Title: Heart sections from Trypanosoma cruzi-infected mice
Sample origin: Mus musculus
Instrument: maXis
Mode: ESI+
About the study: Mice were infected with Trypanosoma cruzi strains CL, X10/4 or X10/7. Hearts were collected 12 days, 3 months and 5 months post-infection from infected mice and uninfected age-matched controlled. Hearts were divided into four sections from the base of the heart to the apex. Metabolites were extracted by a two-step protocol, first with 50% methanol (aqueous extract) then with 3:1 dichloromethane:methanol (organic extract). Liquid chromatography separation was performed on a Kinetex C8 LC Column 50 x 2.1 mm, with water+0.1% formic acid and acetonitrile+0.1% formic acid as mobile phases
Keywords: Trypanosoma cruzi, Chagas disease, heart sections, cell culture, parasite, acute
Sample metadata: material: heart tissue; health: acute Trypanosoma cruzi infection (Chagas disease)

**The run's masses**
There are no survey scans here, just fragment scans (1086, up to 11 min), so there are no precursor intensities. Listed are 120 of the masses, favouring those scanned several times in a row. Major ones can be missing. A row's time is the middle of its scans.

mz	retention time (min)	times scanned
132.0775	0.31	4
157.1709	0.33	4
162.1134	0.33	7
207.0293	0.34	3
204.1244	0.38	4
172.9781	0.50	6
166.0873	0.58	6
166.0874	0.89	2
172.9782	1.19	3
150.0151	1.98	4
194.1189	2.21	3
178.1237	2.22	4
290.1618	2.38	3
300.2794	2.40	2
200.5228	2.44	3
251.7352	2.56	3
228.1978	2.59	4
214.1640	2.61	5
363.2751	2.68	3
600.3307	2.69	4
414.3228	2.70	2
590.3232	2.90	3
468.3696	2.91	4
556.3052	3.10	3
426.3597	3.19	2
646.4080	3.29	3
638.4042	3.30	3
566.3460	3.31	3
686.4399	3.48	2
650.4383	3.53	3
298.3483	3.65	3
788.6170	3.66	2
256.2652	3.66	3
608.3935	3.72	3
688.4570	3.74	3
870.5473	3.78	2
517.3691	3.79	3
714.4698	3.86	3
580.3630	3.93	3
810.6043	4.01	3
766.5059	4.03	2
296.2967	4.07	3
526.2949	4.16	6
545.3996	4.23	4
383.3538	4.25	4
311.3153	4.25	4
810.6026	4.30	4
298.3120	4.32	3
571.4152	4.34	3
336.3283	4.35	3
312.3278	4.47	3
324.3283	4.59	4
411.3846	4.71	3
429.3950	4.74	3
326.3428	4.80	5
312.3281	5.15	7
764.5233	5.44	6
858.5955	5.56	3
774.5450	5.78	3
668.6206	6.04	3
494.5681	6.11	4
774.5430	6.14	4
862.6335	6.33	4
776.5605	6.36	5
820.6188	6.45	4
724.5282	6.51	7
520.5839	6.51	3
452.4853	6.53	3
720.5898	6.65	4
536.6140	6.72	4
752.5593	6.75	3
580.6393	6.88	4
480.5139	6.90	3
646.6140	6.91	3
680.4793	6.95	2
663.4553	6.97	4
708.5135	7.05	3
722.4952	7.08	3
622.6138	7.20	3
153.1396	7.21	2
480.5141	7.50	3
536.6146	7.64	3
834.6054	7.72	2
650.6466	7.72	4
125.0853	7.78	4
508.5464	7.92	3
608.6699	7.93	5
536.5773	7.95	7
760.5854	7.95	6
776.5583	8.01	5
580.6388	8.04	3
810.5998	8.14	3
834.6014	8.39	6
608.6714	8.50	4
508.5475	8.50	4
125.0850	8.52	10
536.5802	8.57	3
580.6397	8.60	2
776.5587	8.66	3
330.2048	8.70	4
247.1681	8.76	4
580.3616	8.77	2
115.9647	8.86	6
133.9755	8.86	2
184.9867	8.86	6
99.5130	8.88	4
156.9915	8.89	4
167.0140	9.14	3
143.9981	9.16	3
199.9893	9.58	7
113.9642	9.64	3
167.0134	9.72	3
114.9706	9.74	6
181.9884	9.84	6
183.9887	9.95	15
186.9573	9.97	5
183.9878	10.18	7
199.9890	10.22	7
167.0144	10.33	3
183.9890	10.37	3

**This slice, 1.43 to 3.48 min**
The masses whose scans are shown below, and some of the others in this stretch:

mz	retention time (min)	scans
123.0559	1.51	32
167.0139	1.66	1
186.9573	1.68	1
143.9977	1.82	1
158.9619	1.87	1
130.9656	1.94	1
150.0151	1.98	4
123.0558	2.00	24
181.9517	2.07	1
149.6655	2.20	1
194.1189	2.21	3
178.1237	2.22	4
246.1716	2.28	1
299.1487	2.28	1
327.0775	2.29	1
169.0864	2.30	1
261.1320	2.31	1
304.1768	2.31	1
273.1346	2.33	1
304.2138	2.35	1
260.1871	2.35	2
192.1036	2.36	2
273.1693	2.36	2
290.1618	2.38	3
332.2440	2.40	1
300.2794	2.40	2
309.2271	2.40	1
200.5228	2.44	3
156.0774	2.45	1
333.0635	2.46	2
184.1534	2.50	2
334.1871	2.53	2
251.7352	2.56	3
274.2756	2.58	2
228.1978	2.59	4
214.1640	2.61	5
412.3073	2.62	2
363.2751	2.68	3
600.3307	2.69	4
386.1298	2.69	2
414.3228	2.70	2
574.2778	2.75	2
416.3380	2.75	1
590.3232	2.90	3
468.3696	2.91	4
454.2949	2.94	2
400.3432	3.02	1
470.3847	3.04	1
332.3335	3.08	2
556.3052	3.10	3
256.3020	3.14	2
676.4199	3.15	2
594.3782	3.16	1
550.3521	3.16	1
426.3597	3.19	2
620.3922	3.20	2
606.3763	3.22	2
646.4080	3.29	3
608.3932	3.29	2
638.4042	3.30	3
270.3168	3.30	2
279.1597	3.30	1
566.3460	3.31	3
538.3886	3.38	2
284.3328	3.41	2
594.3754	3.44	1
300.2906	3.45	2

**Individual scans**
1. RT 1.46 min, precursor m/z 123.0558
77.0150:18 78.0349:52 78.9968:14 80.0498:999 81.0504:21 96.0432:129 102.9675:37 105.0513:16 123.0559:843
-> Likely Nicotinamide, NC(=O)c1cccnc1 (C6H6N2O, [M+H]+).
Possible structures for C6H6N2O [M+H]+ (probability): Nicotinamide, NC(=O)c1cccnc1, p=89% | none of these, p=11%
Peak formulas, by exact mass: 123.0559 = precursor | 96.0432 = C5H6NO+ (HCN lost) | 80.0498 = C5H6N+ (HNCO lost) | 78.0349 = C5H4N+ (CH3NO lost)

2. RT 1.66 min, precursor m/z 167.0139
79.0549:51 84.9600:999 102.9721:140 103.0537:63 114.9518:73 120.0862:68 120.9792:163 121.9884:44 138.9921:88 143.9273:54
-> Likely inorganic or metal-containing ion.

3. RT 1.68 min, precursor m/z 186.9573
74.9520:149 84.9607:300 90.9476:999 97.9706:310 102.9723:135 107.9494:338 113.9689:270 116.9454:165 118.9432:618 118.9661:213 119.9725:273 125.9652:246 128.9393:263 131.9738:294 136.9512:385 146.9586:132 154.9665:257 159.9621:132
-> Likely inorganic or metal-containing ion. This scan alone may not settle the call.

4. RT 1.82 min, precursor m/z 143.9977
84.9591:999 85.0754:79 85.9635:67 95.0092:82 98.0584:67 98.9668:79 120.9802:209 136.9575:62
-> Likely inorganic or metal-containing ion.

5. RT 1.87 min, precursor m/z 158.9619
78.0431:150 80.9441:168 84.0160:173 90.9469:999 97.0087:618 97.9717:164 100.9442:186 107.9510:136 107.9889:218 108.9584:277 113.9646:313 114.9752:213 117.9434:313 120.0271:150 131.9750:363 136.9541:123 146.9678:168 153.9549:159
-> Likely salt cluster ion.

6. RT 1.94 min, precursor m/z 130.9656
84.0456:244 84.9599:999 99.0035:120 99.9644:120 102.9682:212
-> Likely inorganic or metal-containing ion. This scan alone may not settle the call.

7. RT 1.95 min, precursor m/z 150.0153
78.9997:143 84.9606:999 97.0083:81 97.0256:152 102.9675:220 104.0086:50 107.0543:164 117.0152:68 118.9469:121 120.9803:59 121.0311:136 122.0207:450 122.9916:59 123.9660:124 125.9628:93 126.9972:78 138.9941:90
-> Likely inorganic or metal-containing ion. This scan alone may not settle the call.

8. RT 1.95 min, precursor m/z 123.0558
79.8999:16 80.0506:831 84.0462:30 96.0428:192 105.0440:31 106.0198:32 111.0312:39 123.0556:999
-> Likely Nicotinamide, NC(=O)c1cccnc1 (C6H6N2O, [M+H]+).
Possible structures for C6H6N2O [M+H]+ (probability): Nicotinamide, NC(=O)c1cccnc1, p=88% | none of these, p=12%
Peak formulas, by exact mass: 123.0556 = precursor | 80.0506 = C5H6N+ (HNCO lost)

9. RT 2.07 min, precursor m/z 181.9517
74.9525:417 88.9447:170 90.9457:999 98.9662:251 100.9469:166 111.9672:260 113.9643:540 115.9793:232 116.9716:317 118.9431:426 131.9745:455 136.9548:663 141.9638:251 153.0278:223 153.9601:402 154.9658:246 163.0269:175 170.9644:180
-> Likely inorganic or metal-containing ion. This scan alone may not settle the call.

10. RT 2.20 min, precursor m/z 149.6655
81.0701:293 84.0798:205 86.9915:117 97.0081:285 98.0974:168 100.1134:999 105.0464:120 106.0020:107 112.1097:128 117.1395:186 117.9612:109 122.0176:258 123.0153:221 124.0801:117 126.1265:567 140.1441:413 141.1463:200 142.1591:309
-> Not annotated.

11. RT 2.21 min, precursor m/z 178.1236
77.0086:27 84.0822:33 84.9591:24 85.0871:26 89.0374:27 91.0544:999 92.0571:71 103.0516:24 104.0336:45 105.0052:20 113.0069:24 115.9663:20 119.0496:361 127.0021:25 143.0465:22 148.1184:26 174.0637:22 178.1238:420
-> The ion is C11H16NO+. This scan alone may not settle the call.
Possible structures for C11H16NO [M]+ (probability): (2-formylphenyl)methyl-trimethylazanium, C[N+](C)(C)Cc1ccccc1C=O, p=18% | trimethyl(phenacyl)azanium, C[N+](C)(C)CC(=O)c1ccccc1, p=16% | trimethyl-(4-methylbenzoyl)azanium, Cc1ccc(C(=O)[N+](C)(C)C)cc1, p=10% | none of these, p=56%
Peak formulas, by exact mass: 178.1238 = precursor | 119.0496 = C8H7O+ (C3H9N lost) | 91.0544 = C7H7+ (C4H9NO lost)

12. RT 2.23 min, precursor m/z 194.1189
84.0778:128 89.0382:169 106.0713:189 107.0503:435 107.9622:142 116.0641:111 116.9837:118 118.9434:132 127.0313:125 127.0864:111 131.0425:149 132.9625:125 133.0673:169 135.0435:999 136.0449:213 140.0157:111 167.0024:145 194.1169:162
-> Best ion formula, uncertain: C11H16NO2+.

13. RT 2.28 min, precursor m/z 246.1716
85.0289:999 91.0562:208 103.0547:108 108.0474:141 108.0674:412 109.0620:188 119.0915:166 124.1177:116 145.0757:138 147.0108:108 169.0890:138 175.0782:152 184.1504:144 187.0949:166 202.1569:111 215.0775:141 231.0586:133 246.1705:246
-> Best ion formula, uncertain: C12H24NO4+.

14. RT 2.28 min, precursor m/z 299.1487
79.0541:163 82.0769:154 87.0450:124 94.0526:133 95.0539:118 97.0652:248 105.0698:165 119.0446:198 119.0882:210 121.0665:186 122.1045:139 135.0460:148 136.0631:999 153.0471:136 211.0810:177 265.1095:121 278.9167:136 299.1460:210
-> Best ion formula, uncertain: C15H23O6+. This scan alone may not settle the call. Some main peaks are unassigned, so the spectrum may be mixed.

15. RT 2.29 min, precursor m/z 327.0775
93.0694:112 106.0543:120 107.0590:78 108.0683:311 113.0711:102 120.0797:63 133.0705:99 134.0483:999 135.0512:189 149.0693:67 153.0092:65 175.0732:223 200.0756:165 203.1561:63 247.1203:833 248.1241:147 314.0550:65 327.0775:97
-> Neutral losses: SO3 to 247.1203. Tentative formulas, best first: C12H15N4O5S+ 0.09.

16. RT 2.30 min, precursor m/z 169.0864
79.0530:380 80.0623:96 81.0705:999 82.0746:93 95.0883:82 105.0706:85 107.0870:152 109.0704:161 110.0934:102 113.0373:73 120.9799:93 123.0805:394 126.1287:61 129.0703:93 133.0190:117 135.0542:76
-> Likely formula C9H12O3 ([M+H]+, ion C9H13O3+).
Peak formulas, by exact mass: 123.0805 = C8H11O+ (CH2O2 lost) | 107.0870 = C8H11+ (CH2O3 lost) | 105.0706 = C8H9+ (CH2O2 + H2O lost) | 81.0705 = C6H9+ (C3H4O3 lost) | 79.0530 = C6H7+ (C3H6O3 lost)

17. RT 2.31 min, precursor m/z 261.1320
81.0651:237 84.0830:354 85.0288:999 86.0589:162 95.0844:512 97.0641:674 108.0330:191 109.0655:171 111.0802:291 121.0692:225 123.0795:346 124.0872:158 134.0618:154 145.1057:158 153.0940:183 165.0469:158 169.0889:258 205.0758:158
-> Fragments with one fitting formula: 86.0589 C4H8NO+.

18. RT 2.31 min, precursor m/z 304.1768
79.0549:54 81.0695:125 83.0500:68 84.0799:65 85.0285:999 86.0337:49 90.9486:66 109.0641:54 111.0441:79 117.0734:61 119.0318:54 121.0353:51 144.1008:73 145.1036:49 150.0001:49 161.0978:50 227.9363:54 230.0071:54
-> Level 3: CAR 7:1;O2 | C14H25NO6 | [M+H]+. The places of the oxygens and of any double bond are not determined.
Peak formulas, by exact mass: 161.0978 = C11H13O+ | 144.1008 = C7H14NO2+ | 111.0441 = C6H7O2+ | 109.0641 = C7H9O+ | 85.0285 = C4H5O2+ | 84.0799 = C5H10N+ | 83.0500 = C5H7O+ | 81.0695 = C6H9+ | 79.0549 = C6H7+

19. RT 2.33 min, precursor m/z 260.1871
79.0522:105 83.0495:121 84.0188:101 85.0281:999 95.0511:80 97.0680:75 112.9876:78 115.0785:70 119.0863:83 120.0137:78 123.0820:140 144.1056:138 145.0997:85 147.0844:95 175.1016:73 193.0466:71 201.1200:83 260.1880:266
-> Best ion formula, uncertain: C13H26NO4+.
Peak formulas, by exact mass: 260.1880 = precursor | 123.0820 = C8H11O+ | 119.0863 = C9H11+ | 95.0511 = C6H7O+ | 85.0281 = C4H5O2+ | 83.0495 = C5H7O+

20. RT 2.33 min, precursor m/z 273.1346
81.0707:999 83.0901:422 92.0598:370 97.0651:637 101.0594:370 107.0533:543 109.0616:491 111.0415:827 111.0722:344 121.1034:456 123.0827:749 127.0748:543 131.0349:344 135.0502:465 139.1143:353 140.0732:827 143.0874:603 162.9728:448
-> Best ion formula, uncertain: C14H17N4O2+. This ion alone may not settle the call.

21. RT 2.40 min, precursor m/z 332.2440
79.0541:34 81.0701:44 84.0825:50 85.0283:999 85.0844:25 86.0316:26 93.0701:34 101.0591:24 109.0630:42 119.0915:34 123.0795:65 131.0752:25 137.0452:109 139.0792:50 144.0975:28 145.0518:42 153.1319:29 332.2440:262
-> The ion is C17H34NO5+.
Peak formulas, by exact mass: 332.2440 = precursor | 137.0452 = C4H9O5+ | 123.0795 = C8H11O+ | 85.0283 = C4H5O2+ | 84.0825 = C5H10N+ | 81.0701 = C6H9+

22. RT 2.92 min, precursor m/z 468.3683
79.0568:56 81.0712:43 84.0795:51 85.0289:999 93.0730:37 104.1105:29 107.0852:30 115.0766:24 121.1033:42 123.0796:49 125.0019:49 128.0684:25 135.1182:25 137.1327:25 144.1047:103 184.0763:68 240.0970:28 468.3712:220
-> The ion is C27H50NO5+.
Peak formulas, by exact mass: 468.3712 = precursor | 123.0796 = C8H11O+ | 121.1033 = C9H13+ | 85.0289 = C4H5O2+ | 84.0795 = C5H10N+ | 81.0712 = C6H9+

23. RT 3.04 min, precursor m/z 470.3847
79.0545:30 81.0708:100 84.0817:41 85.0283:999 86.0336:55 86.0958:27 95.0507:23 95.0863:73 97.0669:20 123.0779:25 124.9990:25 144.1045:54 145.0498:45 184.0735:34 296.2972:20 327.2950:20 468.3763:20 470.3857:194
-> The ion is C27H52NO5+. Class: Fatty Acyls.
Peak formulas, by exact mass: 470.3857 = precursor | 145.0498 = C6H9O4+ | 95.0863 = C7H11+ | 85.0283 = C4H5O2+ | 84.0817 = C5H10N+ | 81.0708 = C6H9+

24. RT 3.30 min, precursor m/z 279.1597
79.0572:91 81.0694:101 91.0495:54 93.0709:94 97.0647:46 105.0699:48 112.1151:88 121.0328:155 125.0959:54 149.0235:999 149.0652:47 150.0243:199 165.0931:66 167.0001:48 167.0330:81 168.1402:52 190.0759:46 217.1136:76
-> Likely formula C16H22O4 ([M+H]+, ion C16H23O4+).
Possible structures for C16H22O4 [M+H]+ (probability): Octyl hydrogen phthalate, CCCCCCCCOC(=O)c1ccccc1C(=O)O, p=7% | Diisobutyl phthalate, CC(C)COC(=O)c1ccccc1C(=O)OCC(C)C, p=6% | Dibutyl phthalate, CCCCOC(=O)c1ccccc1C(=O)OCCCC, p=3% | none of these, p=84%
Peak formulas, by exact mass: 167.0330 = C8H7O4+ | 165.0931 = C10H13O2+ | 149.0235 = C8H5O3+ | 125.0959 = C8H13O+ | 105.0699 = C8H9+ | 97.0647 = C6H9O+ | 93.0709 = C7H9+ | 81.0694 = C6H9+

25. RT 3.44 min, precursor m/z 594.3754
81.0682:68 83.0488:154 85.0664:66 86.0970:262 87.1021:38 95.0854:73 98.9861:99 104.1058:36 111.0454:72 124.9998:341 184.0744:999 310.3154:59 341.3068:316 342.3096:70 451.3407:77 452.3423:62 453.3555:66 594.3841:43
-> The ion is C29H57NO9P+.
Peak formulas, by exact mass: 594.3841 = precursor | 453.3555 = C27H49O5+ | 451.3407 = C27H47O5+ | 341.3068 = C21H41O3+ | 111.0454 = C6H7O2+ | 98.9861 = H4O4P+ | 95.0854 = C7H11+ | 86.0970 = C5H12N+ | 85.0664 = C5H9O+ | 83.0488 = C5H7O+

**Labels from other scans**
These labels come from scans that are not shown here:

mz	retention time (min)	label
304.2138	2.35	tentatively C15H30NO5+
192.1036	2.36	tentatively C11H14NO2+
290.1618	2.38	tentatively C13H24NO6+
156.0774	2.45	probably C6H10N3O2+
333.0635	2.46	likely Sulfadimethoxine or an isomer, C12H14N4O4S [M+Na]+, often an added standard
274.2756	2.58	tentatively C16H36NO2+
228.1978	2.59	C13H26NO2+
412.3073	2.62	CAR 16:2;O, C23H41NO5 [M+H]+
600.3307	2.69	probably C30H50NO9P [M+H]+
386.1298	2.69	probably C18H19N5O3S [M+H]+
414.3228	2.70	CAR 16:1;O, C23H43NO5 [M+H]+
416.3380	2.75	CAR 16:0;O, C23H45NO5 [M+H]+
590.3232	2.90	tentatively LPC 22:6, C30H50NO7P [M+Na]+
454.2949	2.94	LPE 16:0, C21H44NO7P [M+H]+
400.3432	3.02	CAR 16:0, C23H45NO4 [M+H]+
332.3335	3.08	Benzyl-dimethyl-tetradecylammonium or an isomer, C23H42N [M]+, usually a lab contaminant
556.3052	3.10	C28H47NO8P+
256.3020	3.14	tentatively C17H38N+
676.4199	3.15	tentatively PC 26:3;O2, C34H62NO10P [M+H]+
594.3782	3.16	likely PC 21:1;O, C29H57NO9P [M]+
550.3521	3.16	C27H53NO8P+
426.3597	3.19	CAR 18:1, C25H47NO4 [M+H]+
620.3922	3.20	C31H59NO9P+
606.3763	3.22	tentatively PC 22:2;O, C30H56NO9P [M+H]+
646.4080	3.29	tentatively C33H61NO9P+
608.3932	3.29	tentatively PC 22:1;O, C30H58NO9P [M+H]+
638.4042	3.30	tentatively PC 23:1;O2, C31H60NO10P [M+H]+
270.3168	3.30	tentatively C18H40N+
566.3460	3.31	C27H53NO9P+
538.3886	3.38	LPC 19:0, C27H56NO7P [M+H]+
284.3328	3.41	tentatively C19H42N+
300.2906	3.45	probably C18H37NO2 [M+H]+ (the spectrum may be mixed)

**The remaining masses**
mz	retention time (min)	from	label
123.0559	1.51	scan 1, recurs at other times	likely Nicotinamide, C6H6N2O [M+H]+ (perhaps background, or a peak's tail)
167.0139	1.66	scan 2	probably an inorganic or metal-containing ion
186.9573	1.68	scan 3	probably an inorganic or metal-containing ion
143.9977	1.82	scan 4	probably an inorganic or metal-containing ion
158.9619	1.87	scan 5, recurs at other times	probably a salt cluster ion (perhaps background, or a peak's tail)
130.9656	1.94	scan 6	probably an inorganic or metal-containing ion
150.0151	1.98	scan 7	probably an inorganic or metal-containing ion
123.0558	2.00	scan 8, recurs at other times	likely Nicotinamide, C6H6N2O [M+H]+ (perhaps background, or a peak's tail)
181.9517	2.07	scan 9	probably an inorganic or metal-containing ion
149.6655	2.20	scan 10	unknown
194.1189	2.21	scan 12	tentatively C11H16NO2+
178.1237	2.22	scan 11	probably C11H16NO+
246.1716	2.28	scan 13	tentatively C12H24NO4+
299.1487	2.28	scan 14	tentatively C15H23O6+ (the spectrum may be mixed)
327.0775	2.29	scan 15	unknown
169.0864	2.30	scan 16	probably C9H12O3 [M+H]+
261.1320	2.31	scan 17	unknown
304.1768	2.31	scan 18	CAR 7:1;O2, C14H25NO6 [M+H]+
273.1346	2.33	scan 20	tentatively C14H17N4O2+
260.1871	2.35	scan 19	tentatively C13H26NO4+
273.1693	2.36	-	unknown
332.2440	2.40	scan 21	C17H34NO5+
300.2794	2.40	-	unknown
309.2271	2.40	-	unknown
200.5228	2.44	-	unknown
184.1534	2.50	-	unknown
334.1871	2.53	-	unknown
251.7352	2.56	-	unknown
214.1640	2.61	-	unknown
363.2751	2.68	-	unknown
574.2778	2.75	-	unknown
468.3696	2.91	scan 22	C27H50NO5+
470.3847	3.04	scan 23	C27H52NO5+
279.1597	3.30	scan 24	probably C16H22O4 [M+H]+
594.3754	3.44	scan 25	C29H57NO9P+